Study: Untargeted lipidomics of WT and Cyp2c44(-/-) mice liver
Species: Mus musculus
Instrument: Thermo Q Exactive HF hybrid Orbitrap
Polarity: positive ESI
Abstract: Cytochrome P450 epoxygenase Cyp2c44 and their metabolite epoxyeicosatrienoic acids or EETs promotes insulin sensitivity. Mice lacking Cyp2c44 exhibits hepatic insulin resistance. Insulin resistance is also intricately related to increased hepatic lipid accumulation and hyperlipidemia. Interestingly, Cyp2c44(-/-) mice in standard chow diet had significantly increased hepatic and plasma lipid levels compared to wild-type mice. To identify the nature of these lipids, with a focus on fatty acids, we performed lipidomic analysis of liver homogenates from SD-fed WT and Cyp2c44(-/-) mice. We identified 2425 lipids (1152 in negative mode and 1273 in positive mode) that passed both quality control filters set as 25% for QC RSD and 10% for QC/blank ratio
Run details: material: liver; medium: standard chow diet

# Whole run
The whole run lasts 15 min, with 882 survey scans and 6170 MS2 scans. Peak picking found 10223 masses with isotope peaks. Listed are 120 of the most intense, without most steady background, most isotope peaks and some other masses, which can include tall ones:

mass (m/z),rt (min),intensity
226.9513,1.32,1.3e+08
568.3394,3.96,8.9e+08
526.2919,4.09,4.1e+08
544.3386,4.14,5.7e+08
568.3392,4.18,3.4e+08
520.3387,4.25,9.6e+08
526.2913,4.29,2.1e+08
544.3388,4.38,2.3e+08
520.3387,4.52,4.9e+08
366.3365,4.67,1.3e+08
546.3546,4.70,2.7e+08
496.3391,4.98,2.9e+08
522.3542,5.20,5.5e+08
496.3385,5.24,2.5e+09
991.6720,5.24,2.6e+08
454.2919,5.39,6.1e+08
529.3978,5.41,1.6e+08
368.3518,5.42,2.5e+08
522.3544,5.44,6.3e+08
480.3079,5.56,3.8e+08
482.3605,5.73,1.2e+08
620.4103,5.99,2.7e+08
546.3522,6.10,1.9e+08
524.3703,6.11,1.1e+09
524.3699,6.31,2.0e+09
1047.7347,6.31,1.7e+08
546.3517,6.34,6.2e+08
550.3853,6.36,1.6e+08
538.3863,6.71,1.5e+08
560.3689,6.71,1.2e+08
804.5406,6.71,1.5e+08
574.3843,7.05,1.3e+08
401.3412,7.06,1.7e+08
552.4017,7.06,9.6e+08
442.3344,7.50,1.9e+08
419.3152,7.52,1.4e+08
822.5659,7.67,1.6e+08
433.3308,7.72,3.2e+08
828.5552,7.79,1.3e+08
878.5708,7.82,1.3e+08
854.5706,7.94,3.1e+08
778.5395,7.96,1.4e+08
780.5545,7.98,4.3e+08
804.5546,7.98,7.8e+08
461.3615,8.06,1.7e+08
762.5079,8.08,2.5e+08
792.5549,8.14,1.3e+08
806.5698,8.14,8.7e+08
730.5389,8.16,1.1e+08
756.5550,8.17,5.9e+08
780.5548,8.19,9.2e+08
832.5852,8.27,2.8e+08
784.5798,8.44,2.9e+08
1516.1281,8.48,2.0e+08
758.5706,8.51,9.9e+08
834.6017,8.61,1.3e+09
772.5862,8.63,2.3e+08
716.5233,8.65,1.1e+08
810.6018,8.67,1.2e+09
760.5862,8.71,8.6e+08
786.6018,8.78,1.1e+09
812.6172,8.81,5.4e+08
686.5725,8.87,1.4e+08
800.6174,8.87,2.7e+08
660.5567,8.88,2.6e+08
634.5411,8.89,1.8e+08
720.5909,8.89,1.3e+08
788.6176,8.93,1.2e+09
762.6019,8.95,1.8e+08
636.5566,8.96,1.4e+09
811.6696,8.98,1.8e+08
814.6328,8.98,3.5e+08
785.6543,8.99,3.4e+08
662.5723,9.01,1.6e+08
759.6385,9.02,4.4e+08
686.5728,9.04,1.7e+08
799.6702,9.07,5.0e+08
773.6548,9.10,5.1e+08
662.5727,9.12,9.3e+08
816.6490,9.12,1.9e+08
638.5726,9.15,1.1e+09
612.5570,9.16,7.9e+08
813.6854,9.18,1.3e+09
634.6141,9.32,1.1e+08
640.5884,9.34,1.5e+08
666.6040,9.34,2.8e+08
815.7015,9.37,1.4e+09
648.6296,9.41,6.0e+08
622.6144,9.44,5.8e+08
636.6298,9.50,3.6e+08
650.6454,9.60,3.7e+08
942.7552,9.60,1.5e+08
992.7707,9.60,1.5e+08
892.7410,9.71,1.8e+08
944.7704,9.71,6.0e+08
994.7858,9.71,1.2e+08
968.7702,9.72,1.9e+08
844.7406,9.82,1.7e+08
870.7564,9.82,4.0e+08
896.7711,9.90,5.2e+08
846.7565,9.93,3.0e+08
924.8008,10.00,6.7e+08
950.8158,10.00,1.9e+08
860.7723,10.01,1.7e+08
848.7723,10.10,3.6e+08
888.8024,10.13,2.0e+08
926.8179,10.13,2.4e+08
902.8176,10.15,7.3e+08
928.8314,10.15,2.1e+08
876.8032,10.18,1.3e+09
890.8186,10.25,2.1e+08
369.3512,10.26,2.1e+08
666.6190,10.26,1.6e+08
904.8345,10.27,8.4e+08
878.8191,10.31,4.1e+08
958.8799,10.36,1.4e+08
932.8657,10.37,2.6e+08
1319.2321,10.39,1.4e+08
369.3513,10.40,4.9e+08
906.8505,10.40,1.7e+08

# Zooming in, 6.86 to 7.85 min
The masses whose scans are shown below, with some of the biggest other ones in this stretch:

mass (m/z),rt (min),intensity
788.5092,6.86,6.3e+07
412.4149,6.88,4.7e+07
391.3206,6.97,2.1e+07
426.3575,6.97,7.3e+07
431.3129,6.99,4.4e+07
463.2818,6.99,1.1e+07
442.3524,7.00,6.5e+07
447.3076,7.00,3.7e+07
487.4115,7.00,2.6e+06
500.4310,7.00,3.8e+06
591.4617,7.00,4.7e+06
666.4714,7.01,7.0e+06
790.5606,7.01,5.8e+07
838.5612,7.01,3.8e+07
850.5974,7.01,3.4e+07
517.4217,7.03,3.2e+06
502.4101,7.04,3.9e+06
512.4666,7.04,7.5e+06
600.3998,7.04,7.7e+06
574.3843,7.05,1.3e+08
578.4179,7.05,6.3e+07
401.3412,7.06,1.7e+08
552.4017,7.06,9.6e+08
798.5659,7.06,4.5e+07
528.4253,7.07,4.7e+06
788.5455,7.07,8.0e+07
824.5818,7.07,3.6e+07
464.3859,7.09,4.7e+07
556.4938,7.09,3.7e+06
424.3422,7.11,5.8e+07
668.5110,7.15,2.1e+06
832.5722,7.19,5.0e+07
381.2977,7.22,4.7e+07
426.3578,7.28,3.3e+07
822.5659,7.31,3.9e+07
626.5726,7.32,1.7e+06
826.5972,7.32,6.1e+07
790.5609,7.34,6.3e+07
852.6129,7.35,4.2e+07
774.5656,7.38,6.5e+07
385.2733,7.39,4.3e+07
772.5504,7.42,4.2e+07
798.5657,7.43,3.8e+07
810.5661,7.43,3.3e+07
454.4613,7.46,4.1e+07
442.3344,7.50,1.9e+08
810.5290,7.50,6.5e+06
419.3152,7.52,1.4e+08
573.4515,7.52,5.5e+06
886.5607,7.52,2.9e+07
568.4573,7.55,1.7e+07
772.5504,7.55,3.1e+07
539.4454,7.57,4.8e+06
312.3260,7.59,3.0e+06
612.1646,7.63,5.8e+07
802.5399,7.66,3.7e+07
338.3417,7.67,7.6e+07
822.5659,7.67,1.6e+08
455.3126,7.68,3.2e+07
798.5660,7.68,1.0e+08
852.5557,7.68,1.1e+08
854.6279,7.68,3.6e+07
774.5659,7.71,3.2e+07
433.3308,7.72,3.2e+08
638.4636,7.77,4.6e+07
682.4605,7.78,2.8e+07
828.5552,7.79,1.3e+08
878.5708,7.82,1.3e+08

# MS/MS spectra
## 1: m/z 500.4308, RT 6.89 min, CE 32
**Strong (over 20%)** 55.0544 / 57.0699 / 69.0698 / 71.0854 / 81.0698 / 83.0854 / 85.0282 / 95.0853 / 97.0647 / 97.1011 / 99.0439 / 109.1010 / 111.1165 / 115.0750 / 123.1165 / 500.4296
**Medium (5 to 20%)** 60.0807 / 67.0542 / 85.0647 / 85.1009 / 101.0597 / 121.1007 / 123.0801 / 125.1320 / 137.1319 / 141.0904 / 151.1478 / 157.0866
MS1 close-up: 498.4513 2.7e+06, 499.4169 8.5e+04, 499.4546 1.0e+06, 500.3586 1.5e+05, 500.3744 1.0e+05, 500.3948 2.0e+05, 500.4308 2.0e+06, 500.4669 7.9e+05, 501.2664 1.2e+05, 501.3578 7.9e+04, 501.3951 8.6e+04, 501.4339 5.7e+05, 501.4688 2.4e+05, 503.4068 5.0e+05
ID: CAR 22:0;O, C29H57NO5, [M+H]+; acylcarnitine by its class-specific fragments. The places of the oxygens and of any double bond are not determined.
Assigned peaks:
55.0544 C4H7+
57.0699 C4H9+
60.0807 C3H10N+
67.0542 C5H7+
69.0698 C5H9+
71.0854 C5H11+
81.0698 C6H9+
83.0854 C6H11+
85.0282 C4H5O2+
85.0647 C5H9O+
85.1009 C6H13+
95.0853 C7H11+
97.0647 C6H9O+
97.1011 C7H13+
99.0439 C5H7O2+
101.0597 C5H9O2+
109.1010 C8H13+
111.1165 C8H15+
115.0750 C6H11O2+
125.1320 C9H17+
137.1319 C10H17+
141.0904 C8H13O2+
151.1478 C11H19+
157.0866 C8H13O3+
500.4296 C29H58NO5+ precursor

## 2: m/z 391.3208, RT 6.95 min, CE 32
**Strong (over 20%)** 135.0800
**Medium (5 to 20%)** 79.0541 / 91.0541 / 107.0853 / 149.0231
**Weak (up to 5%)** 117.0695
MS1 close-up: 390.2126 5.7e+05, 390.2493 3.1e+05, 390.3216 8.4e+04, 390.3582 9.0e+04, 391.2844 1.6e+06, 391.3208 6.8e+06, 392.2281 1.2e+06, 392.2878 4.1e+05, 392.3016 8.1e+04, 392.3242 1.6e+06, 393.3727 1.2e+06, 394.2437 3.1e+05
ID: Ion formula C25H43O3+; adduct and structure open. Confidence 0.90.
Assigned peaks:
79.0541 C6H7+
91.0541 C7H7+
107.0853 C8H11+
117.0695 C9H9+
135.0800 C9H11O+

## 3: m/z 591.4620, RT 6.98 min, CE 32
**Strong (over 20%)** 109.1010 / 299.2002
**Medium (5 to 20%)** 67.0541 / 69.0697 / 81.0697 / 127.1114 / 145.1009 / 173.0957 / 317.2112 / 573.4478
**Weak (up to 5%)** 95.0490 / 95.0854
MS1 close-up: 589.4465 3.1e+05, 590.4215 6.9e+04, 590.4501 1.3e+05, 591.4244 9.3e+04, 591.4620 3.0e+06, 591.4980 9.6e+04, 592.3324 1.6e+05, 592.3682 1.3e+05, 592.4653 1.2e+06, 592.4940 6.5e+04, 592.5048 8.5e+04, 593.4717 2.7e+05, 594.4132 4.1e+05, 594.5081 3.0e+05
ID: Ion formula C36H63O6+; adduct and structure open. Confidence 0.99.
Assigned peaks:
67.0541 C5H7+
69.0697 C5H9+
81.0697 C6H9+
95.0490 C6H7O+
95.0854 C7H11+
109.1010 C8H13+
127.1114 C8H15O+
145.1009 C11H13+
173.0957 C12H13O+
299.2002 C20H27O2+
317.2112 C20H29O3+
573.4478 C36H61O5+

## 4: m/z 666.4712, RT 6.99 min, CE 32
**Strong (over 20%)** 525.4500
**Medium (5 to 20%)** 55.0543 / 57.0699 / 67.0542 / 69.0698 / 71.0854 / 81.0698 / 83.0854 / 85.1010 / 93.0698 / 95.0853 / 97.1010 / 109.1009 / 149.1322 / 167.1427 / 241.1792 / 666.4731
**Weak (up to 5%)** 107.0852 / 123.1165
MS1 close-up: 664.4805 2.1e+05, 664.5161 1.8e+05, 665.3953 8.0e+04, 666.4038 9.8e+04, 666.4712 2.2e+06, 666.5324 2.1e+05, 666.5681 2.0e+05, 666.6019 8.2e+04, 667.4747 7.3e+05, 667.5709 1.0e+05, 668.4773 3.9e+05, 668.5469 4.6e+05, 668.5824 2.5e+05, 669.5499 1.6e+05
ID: Ion formula C34H69NO9P+; adduct and structure open. Confidence 1.00. Class: Glycerophospholipids.
Assigned peaks:
55.0543 C4H7+
57.0699 C4H9+
67.0542 C5H7+
69.0698 C5H9+
71.0854 C5H11+
81.0698 C6H9+
83.0854 C6H11+
85.1010 C6H13+
93.0698 C7H9+
95.0853 C7H11+
97.1010 C7H13+
107.0852 C8H11+
109.1009 C8H13+
149.1322 C11H17+
167.1427 C11H19O+
241.1792 C14H25O3+
525.4500 C32H61O5+
666.4731 C34H69NO9P+ precursor

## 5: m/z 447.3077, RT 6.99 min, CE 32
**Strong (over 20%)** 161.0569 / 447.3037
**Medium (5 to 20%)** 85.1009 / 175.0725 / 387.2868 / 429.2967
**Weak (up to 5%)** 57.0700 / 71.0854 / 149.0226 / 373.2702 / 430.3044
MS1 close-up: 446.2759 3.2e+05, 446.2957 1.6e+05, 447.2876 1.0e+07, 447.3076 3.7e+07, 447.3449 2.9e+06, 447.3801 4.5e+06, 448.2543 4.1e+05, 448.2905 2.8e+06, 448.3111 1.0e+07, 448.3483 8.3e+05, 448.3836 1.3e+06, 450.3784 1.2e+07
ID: Likely formula C25H44O5 ([M+Na]+, ion C25H44NaO5+). Another ion of the same compound would help confirm this. Confidence 0.91.
Assigned peaks:
57.0700 C4H9+
71.0854 C5H11+
85.1009 C6H13+
149.0226 C8H5O3+
161.0569 C8H10NaO2+
175.0725 C9H12NaO2+
373.2702 C22H38NaO3+
387.2868 C23H40NaO3+
429.2967 C25H42NaO4+
447.3037 C25H44NaO5+ precursor

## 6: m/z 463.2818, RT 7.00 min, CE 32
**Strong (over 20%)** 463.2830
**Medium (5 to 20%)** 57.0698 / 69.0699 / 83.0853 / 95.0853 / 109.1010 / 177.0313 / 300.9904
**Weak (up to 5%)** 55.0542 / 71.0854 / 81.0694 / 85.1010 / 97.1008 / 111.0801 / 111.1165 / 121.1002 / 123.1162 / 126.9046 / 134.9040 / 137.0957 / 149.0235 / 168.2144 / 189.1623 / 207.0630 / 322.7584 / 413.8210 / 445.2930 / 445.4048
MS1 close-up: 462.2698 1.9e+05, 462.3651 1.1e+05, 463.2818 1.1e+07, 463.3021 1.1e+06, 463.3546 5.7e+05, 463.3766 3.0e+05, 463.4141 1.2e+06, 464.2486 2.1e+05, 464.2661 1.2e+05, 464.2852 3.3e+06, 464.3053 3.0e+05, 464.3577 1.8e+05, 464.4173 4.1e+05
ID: Elutes with scan 5, and together they fit one molecule, C25H44O5, as [M+Na]+ there and [M+K]+ here. The ion is then C25H44KO5+.
Assigned peaks:
55.0542 C4H7+
57.0698 C4H9+
69.0699 C5H9+
71.0854 C5H11+
81.0694 C6H9+
83.0853 C6H11+
85.1010 C6H13+
95.0853 C7H11+
97.1008 C7H13+
109.1010 C8H13+
111.0801 C7H11O+
111.1165 C8H15+
137.0957 C9H13O+
149.0235 C8H5O3+
177.0313 C8H10KO2+
189.1623 C14H21+
463.2830 C25H44KO5+ precursor

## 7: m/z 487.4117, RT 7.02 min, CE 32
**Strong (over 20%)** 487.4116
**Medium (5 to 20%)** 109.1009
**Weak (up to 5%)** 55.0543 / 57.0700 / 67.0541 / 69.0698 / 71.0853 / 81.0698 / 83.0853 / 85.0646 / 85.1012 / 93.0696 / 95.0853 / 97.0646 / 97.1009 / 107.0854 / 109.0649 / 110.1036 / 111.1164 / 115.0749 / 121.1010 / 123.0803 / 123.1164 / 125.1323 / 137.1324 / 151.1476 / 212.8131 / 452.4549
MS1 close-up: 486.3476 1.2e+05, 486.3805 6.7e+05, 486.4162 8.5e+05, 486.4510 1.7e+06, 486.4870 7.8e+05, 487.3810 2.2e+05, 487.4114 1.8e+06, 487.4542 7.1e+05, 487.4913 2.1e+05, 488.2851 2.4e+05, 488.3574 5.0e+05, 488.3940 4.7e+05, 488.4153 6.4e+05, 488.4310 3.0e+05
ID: Likely formula C30H56O3 ([M+Na]+, ion C30H56NaO3+). Another ion of the same compound would help confirm this. Confidence 0.77.
Assigned peaks:
55.0543 C4H7+
57.0700 C4H9+
67.0541 C5H7+
69.0698 C5H9+
71.0853 C5H11+
81.0698 C6H9+
83.0853 C6H11+
85.0646 C5H9O+
85.1012 C6H13+
93.0696 C7H9+
95.0853 C7H11+
97.0646 C6H9O+
97.1009 C7H13+
107.0854 C8H11+
109.0649 C7H9O+
109.1009 C8H13+
111.1164 C8H15+
115.0749 C6H11O2+
125.1323 C9H17+
137.1324 C10H17+
151.1476 C11H19+
487.4116 C30H56NaO3+ precursor

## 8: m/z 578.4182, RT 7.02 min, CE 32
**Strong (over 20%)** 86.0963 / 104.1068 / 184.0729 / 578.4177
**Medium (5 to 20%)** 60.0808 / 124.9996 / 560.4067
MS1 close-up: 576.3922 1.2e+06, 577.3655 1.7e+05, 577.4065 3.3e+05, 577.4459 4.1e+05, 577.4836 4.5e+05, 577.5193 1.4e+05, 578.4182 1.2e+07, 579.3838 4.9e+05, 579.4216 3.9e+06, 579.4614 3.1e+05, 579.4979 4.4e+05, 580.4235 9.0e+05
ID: Lipid: LPC 22:1 (C30H60NO7P, [M+H]+).
Assigned peaks:
60.0808 C3H10N+
86.0963 C5H12N+
104.1068 C5H14NO+
124.9996 C2H6O4P+
184.0729 C5H15NO4P+
560.4067 C30H59NO6P+
578.4177 C30H61NO7P+ precursor

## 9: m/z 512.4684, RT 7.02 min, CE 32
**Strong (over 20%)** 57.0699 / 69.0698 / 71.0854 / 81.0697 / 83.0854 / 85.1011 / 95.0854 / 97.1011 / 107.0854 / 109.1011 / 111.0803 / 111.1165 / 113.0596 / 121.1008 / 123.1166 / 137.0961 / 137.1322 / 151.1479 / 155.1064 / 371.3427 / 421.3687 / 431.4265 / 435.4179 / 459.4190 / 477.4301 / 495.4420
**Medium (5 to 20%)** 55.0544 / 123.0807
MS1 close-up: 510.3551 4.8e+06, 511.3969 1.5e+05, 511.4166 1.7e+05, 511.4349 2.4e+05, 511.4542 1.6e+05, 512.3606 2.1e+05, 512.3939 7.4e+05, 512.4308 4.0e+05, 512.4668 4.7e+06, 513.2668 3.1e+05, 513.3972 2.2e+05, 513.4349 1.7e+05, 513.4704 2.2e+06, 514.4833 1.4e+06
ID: Likely formula C31H58O4 ([M+NH4]+, ion C31H62NO4+). Confidence 0.91.
Assigned peaks:
55.0544 C4H7+
57.0699 C4H9+
69.0698 C5H9+
71.0854 C5H11+
81.0697 C6H9+
83.0854 C6H11+
85.1011 C6H13+
95.0854 C7H11+
97.1011 C7H13+
107.0854 C8H11+
109.1011 C8H13+
111.0803 C7H11O+
111.1165 C8H15+
113.0596 C6H9O2+
137.0961 C9H13O+
137.1322 C10H17+
151.1479 C11H19+
155.1064 C9H15O2+
431.4265 C30H55O+
435.4179 C29H55O2+
459.4190 C31H55O2+
477.4301 C31H57O3+
495.4420 C31H59O4+

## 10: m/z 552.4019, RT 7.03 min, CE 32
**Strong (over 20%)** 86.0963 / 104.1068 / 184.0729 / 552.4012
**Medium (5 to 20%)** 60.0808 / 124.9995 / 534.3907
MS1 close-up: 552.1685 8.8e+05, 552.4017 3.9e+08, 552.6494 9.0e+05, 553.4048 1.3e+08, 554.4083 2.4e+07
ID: Level 3: LPC 20:0 | C28H58NO7P | [M+H]+.
Assigned peaks:
60.0808 C3H10N+
86.0963 C5H12N+
104.1068 C5H14NO+
124.9995 C2H6O4P+
184.0729 C5H15NO4P+
534.3907 C28H57NO6P+
552.4012 C28H59NO7P+ precursor

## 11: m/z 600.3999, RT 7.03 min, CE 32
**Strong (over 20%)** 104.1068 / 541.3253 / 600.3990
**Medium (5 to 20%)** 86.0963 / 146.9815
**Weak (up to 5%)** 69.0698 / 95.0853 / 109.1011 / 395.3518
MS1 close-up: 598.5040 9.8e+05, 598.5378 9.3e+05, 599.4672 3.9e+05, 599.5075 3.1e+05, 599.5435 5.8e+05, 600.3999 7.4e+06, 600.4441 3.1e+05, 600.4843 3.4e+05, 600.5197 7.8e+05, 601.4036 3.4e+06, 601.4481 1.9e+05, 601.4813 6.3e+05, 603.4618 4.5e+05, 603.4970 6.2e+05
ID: Appears at about the same time as scan 8, and together they fit one molecule, C30H60NO7P, as [M+H]+ there and [M+Na]+ here. Lipid LPC 22:1 (C30H60NO7P, [M+Na]+); chains and positions are not fixed. Confidence 0.94.
Assigned peaks:
69.0698 C5H9+
86.0963 C5H12N+
95.0853 C7H11+
104.1068 C5H14NO+
109.1011 C8H13+
146.9815 C2H5NaO4P+
395.3518 C25H47O3+
541.3253 C27H51NaO7P+
600.3990 C30H60NNaO7P+ precursor

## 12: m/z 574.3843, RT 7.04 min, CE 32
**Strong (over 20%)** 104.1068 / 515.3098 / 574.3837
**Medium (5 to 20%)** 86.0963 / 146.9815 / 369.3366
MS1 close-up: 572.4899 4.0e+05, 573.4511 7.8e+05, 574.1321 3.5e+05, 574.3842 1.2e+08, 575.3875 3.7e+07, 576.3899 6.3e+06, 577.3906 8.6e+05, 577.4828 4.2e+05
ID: Elutes with scan 10, and the two masses fit one molecule, C28H58NO7P, as [M+H]+ there and [M+Na]+ here. The ion is then C28H58NNaO7P+.
Assigned peaks:
86.0963 C5H12N+
104.1068 C5H14NO+
146.9815 C2H5NaO4P+
369.3366 C23H45O3+
515.3098 C25H49NaO7P+
574.3837 C28H58NNaO7P+ precursor

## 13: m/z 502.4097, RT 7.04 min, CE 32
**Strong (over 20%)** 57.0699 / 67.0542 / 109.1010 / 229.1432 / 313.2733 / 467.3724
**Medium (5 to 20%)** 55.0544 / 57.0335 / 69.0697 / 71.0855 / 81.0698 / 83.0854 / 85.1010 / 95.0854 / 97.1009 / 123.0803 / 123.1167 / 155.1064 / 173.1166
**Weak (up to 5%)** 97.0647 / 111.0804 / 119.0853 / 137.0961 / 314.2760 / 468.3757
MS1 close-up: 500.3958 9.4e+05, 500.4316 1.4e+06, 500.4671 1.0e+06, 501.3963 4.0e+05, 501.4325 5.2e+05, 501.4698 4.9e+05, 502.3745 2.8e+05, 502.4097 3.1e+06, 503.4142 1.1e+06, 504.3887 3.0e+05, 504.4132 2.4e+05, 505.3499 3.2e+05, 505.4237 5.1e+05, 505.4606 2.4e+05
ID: Best ion formula, uncertain: C28H56NO6+.
Assigned peaks:
55.0544 C4H7+
57.0335 C3H5O+
57.0699 C4H9+
67.0542 C5H7+
69.0697 C5H9+
71.0855 C5H11+
81.0698 C6H9+
83.0854 C6H11+
85.1010 C6H13+
95.0854 C7H11+
97.0647 C6H9O+
97.1009 C7H13+
109.1010 C8H13+
111.0804 C7H11O+
119.0853 C9H11+
137.0961 C9H13O+
155.1064 C9H15O2+
173.1166 C9H17O3+
229.1432 C12H21O4+
313.2733 C19H37O3+
467.3724 C28H51O5+

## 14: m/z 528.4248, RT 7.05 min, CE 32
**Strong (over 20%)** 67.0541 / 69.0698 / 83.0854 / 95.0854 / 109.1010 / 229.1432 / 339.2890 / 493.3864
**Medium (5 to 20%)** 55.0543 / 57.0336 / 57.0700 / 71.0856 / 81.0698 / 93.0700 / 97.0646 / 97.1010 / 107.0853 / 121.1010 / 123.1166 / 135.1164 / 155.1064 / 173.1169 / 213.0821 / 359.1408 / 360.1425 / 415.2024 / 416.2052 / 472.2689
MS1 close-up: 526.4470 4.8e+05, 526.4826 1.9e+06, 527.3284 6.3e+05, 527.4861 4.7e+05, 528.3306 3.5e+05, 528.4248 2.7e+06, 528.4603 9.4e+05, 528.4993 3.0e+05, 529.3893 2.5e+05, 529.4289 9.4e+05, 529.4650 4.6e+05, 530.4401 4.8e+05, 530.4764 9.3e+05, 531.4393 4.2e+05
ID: Likely formula C30H54O6 ([M+NH4]+, ion C30H58NO6+). Confidence 0.96. Class: Glycerolipids.
Assigned peaks:
55.0543 C4H7+
57.0336 C3H5O+
57.0700 C4H9+
67.0541 C5H7+
69.0698 C5H9+
71.0856 C5H11+
81.0698 C6H9+
83.0854 C6H11+
93.0700 C7H9+
95.0854 C7H11+
97.0646 C6H9O+
97.1010 C7H13+
107.0853 C8H11+
109.1010 C8H13+
135.1164 C10H15+
155.1064 C9H15O2+
173.1169 C9H17O3+
229.1432 C12H21O4+
339.2890 C21H39O3+
493.3864 C30H53O5+

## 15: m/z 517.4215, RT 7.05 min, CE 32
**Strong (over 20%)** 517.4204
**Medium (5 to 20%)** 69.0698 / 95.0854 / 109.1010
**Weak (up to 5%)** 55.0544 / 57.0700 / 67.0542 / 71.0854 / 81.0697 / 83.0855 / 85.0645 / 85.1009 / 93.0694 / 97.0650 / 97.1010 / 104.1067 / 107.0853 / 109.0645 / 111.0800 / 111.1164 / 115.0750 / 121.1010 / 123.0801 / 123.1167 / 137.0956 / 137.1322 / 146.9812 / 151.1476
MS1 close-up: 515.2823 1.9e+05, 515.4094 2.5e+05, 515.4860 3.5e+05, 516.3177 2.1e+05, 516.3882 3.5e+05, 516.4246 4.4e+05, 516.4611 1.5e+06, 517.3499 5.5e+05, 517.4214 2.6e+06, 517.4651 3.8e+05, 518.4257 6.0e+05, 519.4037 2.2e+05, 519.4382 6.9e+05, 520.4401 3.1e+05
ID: Comes out with scan 9, and together they fit one molecule, C31H58O4, as [M+NH4]+ there and [M+Na]+ here. That would make the ion C31H58NaO4+.
Assigned peaks:
55.0544 C4H7+
57.0700 C4H9+
67.0542 C5H7+
69.0698 C5H9+
71.0854 C5H11+
81.0697 C6H9+
83.0855 C6H11+
85.0645 C5H9O+
85.1009 C6H13+
93.0694 C7H9+
95.0854 C7H11+
97.0650 C6H9O+
97.1010 C7H13+
107.0853 C8H11+
109.0645 C7H9O+
109.1010 C8H13+
111.0800 C7H11O+
111.1164 C8H15+
115.0750 C6H11O2+
137.0956 C9H13O+
137.1322 C10H17+
151.1476 C11H19+
517.4204 C31H58NaO4+ precursor

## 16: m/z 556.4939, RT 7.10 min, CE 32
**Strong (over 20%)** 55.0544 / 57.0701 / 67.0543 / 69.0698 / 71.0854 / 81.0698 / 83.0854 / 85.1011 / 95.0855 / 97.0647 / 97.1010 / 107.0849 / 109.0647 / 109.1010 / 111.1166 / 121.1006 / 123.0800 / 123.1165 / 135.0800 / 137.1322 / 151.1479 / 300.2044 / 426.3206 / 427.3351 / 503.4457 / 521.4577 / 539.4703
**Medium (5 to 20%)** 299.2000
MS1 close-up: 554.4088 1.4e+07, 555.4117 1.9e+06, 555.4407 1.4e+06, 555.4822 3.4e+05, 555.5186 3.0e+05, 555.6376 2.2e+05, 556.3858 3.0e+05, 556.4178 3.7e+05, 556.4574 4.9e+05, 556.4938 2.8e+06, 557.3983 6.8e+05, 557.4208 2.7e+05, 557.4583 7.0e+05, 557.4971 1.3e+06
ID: Best ion formula, uncertain: C33H66NO5+. Confidence 0.69.
Assigned peaks:
55.0544 C4H7+
57.0701 C4H9+
67.0543 C5H7+
69.0698 C5H9+
71.0854 C5H11+
81.0698 C6H9+
83.0854 C6H11+
85.1011 C6H13+
95.0855 C7H11+
97.0647 C6H9O+
97.1010 C7H13+
107.0849 C8H11+
109.0647 C7H9O+
109.1010 C8H13+
111.1166 C8H15+
135.0800 C9H11O+
137.1322 C10H17+
151.1479 C11H19+
503.4457 C33H59O3+
521.4577 C33H61O4+

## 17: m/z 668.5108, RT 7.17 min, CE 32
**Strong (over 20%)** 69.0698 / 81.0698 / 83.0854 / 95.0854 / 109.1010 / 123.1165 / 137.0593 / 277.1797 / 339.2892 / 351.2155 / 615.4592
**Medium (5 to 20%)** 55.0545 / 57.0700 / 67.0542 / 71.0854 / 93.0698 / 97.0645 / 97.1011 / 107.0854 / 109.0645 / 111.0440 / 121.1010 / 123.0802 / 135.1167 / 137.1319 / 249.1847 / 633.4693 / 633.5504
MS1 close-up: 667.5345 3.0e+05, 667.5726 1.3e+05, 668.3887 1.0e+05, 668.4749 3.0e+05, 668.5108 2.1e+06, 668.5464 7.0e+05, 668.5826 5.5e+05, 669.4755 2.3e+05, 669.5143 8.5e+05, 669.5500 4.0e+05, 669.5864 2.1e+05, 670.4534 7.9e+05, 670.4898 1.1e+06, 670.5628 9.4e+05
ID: Best ion formula, uncertain: C38H70NO8+. Confidence 0.58.
Assigned peaks:
55.0545 C4H7+
57.0700 C4H9+
67.0542 C5H7+
69.0698 C5H9+
71.0854 C5H11+
81.0698 C6H9+
83.0854 C6H11+
93.0698 C7H9+
95.0854 C7H11+
97.0645 C6H9O+
97.1011 C7H13+
107.0854 C8H11+
109.0645 C7H9O+
109.1010 C8H13+
111.0440 C6H7O2+
135.1167 C10H15+
137.0593 C8H9O2+
137.1319 C10H17+
249.1847 C16H25O2+
277.1797 C17H25O3+
339.2892 C21H39O3+
351.2155 C20H31O5+
615.4592 C38H63O6+
633.4693 C38H65O7+

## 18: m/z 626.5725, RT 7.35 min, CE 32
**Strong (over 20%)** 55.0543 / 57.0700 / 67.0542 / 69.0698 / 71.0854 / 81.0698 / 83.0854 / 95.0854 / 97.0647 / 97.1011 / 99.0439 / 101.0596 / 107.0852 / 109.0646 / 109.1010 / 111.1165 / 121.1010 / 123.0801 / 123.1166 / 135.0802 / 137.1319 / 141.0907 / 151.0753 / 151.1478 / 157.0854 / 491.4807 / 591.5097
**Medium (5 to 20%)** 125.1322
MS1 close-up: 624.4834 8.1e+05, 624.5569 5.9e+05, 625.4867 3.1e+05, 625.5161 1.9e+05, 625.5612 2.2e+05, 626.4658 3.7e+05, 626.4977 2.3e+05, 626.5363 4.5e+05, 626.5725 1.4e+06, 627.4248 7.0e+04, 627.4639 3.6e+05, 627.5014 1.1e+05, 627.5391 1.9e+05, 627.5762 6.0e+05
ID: Best ion formula, uncertain: C38H76NO5+.
Assigned peaks:
55.0543 C4H7+
57.0700 C4H9+
67.0542 C5H7+
69.0698 C5H9+
71.0854 C5H11+
81.0698 C6H9+
83.0854 C6H11+
95.0854 C7H11+
97.0647 C6H9O+
97.1011 C7H13+
99.0439 C5H7O2+
101.0596 C5H9O2+
107.0852 C8H11+
109.0646 C7H9O+
109.1010 C8H13+
111.1165 C8H15+
125.1322 C9H17+
135.0802 C9H11O+
137.1319 C10H17+
141.0907 C8H13O2+
151.0753 C9H11O2+
151.1478 C11H19+
157.0854 C8H13O3+
491.4807 C33H63O2+

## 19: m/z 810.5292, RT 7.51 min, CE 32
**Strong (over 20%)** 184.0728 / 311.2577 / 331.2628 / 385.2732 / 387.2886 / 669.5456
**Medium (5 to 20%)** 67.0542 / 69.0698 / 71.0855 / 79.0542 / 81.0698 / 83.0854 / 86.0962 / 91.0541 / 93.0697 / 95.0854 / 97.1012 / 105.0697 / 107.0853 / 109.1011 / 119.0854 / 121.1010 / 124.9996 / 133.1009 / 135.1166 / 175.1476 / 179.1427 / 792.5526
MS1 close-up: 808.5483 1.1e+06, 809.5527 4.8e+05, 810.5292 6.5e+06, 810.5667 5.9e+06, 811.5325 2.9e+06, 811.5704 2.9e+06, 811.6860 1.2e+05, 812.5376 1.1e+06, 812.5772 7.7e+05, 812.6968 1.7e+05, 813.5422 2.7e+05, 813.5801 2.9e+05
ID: A weak lead: PS 38:5, C44H76NO10P, [M+H]+. Confidence 0.51.
Assigned peaks:
67.0542 C5H7+
69.0698 C5H9+
71.0855 C5H11+
79.0542 C6H7+
81.0698 C6H9+
83.0854 C6H11+
86.0962 C5H12N+
91.0541 C7H7+
93.0697 C7H9+
95.0854 C7H11+
97.1012 C7H13+
105.0697 C8H9+
107.0853 C8H11+
109.1011 C8H13+
119.0854 C9H11+
124.9996 C2H6O4P+
133.1009 C10H13+
135.1166 C10H15+
175.1476 C13H19+
179.1427 C12H19O+
184.0728 C5H15NO4P+
311.2577 C19H35O3+
331.2628 C22H35O2+
387.2886 C25H39O3+
669.5456 C43H73O5+

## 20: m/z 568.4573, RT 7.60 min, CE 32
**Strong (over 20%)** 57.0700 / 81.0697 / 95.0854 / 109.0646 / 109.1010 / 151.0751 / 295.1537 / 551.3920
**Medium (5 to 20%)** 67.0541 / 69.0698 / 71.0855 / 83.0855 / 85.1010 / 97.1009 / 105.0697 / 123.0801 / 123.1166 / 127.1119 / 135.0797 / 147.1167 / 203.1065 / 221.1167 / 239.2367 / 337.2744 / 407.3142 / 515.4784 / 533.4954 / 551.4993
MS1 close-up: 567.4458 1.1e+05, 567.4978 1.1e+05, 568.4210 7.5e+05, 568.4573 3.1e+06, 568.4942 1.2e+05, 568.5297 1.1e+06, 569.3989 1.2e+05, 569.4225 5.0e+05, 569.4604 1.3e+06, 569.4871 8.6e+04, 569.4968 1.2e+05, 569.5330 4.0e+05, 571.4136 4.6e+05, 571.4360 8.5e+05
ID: Best ion formula, uncertain: C33H62NO6+.
Assigned peaks:
57.0700 C4H9+
67.0541 C5H7+
69.0698 C5H9+
71.0855 C5H11+
81.0697 C6H9+
83.0855 C6H11+
85.1010 C6H13+
95.0854 C7H11+
97.1009 C7H13+
105.0697 C8H9+
109.0646 C7H9O+
109.1010 C8H13+
127.1119 C8H15O+
135.0797 C9H11O+
147.1167 C11H15+
151.0751 C9H11O2+
203.1065 C13H15O2+
221.1167 C13H17O3+
239.2367 C16H31O+
295.1537 C16H23O5+
337.2744 C21H37O3+
407.3142 C25H43O4+

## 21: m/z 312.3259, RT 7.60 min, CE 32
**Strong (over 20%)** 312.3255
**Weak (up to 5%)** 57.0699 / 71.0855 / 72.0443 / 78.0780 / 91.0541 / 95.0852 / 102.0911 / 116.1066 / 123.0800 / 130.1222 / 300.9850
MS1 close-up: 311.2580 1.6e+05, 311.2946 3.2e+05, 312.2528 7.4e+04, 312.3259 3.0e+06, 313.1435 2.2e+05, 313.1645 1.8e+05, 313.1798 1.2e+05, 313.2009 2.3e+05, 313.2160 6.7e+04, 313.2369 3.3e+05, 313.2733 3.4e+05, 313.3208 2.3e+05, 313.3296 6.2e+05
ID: Likely formula C20H41NO ([M+H]+, ion C20H42NO+). Confidence 0.97.
Assigned peaks:
57.0699 C4H9+
71.0855 C5H11+
72.0443 C3H6NO+
95.0852 C7H11+
102.0911 C5H12NO+
116.1066 C6H14NO+
130.1222 C7H16NO+
312.3255 C20H42NO+ precursor

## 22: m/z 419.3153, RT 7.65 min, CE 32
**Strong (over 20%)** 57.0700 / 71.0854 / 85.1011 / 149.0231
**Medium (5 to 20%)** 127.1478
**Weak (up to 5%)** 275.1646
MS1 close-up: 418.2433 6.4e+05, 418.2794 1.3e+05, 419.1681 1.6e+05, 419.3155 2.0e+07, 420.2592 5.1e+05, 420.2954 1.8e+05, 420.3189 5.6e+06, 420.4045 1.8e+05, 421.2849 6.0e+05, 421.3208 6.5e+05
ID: Likely formula C26H42O4 ([M+H]+, ion C26H43O4+). Confidence 0.98. Class: Benzene and substituted derivatives.
Assigned peaks:
57.0700 C4H9+
71.0854 C5H11+
85.1011 C6H13+
127.1478 C9H19+
149.0231 C8H5O3+
275.1646 C17H23O3+

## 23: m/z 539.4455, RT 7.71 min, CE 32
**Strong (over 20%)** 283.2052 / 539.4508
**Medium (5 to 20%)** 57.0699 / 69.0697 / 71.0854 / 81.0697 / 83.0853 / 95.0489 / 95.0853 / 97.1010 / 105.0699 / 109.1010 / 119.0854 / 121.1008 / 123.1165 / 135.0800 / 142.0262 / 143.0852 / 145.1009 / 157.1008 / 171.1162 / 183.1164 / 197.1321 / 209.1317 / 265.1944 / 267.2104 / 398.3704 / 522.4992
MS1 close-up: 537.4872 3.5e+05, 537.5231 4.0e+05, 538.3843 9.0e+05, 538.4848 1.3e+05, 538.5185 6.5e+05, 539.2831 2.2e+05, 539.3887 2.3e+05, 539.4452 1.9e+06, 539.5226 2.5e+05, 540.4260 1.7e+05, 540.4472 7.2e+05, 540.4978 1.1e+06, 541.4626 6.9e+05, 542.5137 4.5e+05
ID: Best ion formula, uncertain: C36H59O3+. Confidence 0.59.
Assigned peaks:
57.0699 C4H9+
69.0697 C5H9+
71.0854 C5H11+
81.0697 C6H9+
83.0853 C6H11+
95.0489 C6H7O+
95.0853 C7H11+
97.1010 C7H13+
105.0699 C8H9+
109.1010 C8H13+
119.0854 C9H11+
135.0800 C9H11O+
143.0852 C11H11+
145.1009 C11H13+
157.1008 C12H13+
171.1162 C13H15+
183.1164 C14H15+
197.1321 C15H17+
209.1317 C16H17+
265.1944 C20H25+
267.2104 C20H27+
283.2052 C20H27O+
539.4508 C36H59O3+ precursor

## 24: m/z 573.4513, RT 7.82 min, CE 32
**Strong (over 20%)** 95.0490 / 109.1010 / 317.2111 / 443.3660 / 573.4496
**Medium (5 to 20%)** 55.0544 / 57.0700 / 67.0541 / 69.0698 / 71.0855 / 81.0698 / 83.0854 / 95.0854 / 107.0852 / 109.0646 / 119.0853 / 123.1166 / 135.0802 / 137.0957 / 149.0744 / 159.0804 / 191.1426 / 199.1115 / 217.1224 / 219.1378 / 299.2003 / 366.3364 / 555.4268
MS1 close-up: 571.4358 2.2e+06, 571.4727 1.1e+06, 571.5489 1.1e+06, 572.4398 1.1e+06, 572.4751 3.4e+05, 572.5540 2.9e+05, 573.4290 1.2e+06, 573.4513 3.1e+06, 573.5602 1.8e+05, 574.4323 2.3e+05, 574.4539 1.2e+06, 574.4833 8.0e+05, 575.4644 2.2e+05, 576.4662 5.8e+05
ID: Best ion formula, uncertain: C36H61O5+. Another ion of the same compound would help confirm this. Confidence 0.83.
Assigned peaks:
55.0544 C4H7+
57.0700 C4H9+
67.0541 C5H7+
69.0698 C5H9+
71.0855 C5H11+
81.0698 C6H9+
83.0854 C6H11+
95.0490 C6H7O+
95.0854 C7H11+
107.0852 C8H11+
109.0646 C7H9O+
109.1010 C8H13+
119.0853 C9H11+
135.0802 C9H11O+
137.0957 C9H13O+
159.0804 C11H11O+
191.1426 C13H19O+
199.1115 C14H15O+
217.1224 C14H17O2+
219.1378 C14H19O2+
299.2003 C20H27O2+
317.2111 C20H29O3+
443.3660 C33H47+
573.4496 C36H61O5+ precursor

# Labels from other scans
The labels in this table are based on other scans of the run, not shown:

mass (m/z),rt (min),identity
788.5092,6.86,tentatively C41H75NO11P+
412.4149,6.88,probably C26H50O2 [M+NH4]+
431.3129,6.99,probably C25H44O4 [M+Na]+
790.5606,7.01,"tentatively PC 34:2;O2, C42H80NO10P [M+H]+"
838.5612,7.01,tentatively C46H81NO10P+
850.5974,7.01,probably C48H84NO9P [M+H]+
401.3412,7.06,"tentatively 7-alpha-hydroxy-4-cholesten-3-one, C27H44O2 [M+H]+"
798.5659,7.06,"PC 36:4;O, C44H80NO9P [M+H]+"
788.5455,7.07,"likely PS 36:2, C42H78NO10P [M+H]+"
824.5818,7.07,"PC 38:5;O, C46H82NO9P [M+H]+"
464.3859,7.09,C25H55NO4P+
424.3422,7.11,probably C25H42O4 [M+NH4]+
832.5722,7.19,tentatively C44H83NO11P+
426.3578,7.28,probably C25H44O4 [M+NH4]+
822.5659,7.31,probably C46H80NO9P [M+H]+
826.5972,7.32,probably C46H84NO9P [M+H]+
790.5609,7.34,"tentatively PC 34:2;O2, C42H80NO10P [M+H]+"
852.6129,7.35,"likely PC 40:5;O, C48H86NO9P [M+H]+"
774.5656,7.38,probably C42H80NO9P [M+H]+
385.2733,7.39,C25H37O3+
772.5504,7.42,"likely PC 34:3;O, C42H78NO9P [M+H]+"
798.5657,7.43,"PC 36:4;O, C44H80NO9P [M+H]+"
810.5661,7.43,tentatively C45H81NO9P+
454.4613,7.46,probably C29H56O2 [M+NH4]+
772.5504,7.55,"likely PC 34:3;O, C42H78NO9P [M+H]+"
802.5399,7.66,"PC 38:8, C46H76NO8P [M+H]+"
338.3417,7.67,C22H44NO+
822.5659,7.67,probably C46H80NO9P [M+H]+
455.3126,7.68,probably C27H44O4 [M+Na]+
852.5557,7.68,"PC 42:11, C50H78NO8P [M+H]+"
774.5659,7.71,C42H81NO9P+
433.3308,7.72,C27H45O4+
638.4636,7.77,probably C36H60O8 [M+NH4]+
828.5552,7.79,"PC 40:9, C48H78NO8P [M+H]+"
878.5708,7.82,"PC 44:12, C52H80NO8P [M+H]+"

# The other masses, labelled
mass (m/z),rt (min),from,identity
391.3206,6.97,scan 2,C25H43O3+
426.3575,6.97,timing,probably [M+NH4]+ of the molecule that gives 431.3129 (C25H44O4)
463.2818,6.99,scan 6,probably C25H44O5 [M+K]+
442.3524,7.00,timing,probably [M+NH4]+ of the molecule that gives 463.2818 (C25H44O5)
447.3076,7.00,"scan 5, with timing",probably [M+Na]+ of the molecule that gives 463.2818 (C25H44O5)
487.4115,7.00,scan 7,probably C30H56O3 [M+Na]+
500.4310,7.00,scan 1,"CAR 22:0;O, C29H57NO5 [M+H]+"
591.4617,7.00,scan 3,C36H63O6+
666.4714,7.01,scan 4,C34H69NO9P+
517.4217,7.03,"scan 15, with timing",probably [M+Na]+ of the molecule that gives 512.4666 (C31H58O4)
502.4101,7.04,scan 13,tentatively C28H56NO6+
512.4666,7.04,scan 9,probably C31H58O4 [M+NH4]+
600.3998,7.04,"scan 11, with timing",probably [M+Na]+ of the molecule that gives 578.4179 (LPC 22:1)
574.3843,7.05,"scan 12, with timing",probably [M+Na]+ of the molecule that gives 552.4017 (LPC 20:0)
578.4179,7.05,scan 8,"LPC 22:1, C30H60NO7P [M+H]+"
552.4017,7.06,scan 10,"LPC 20:0, C28H58NO7P [M+H]+"
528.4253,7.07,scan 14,probably C30H54O6 [M+NH4]+
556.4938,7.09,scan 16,tentatively C33H66NO5+
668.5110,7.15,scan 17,tentatively C38H70NO8+
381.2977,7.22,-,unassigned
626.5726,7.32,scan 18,tentatively C38H76NO5+
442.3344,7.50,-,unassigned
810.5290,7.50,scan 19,"tentatively PS 38:5, C44H76NO10P [M+H]+"
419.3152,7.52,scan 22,probably C26H42O4 [M+H]+
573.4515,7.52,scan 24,tentatively C36H61O5+
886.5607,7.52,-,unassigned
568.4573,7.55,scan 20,tentatively C33H62NO6+
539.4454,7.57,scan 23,tentatively C36H59O3+
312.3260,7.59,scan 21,probably C20H41NO [M+H]+
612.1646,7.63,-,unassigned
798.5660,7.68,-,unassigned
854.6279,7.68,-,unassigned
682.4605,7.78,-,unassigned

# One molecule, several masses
- At 6.99 min, 3 masses probably come from one molecule, C25H44O5: 463.2818 [M+K]+, 447.3076 [M+Na]+ and 442.3524 [M+NH4]+.
- At 6.99 min, 2 masses probably come from one molecule, C25H44O4: 431.3129 [M+Na]+ and 426.3575 [M+NH4]+.
- At 7.04 min, 2 masses probably come from one molecule, C31H58O4: 512.4666 [M+NH4]+ and 517.4217 [M+Na]+.
- At 7.05 min, 2 masses probably come from one molecule, LPC 22:1 (C30H60NO7P): 578.4179 [M+H]+ and 600.3998 [M+Na]+.
- At 7.06 min, 2 masses probably come from one molecule, LPC 20:0 (C28H58NO7P): 552.4017 [M+H]+ and 574.3843 [M+Na]+.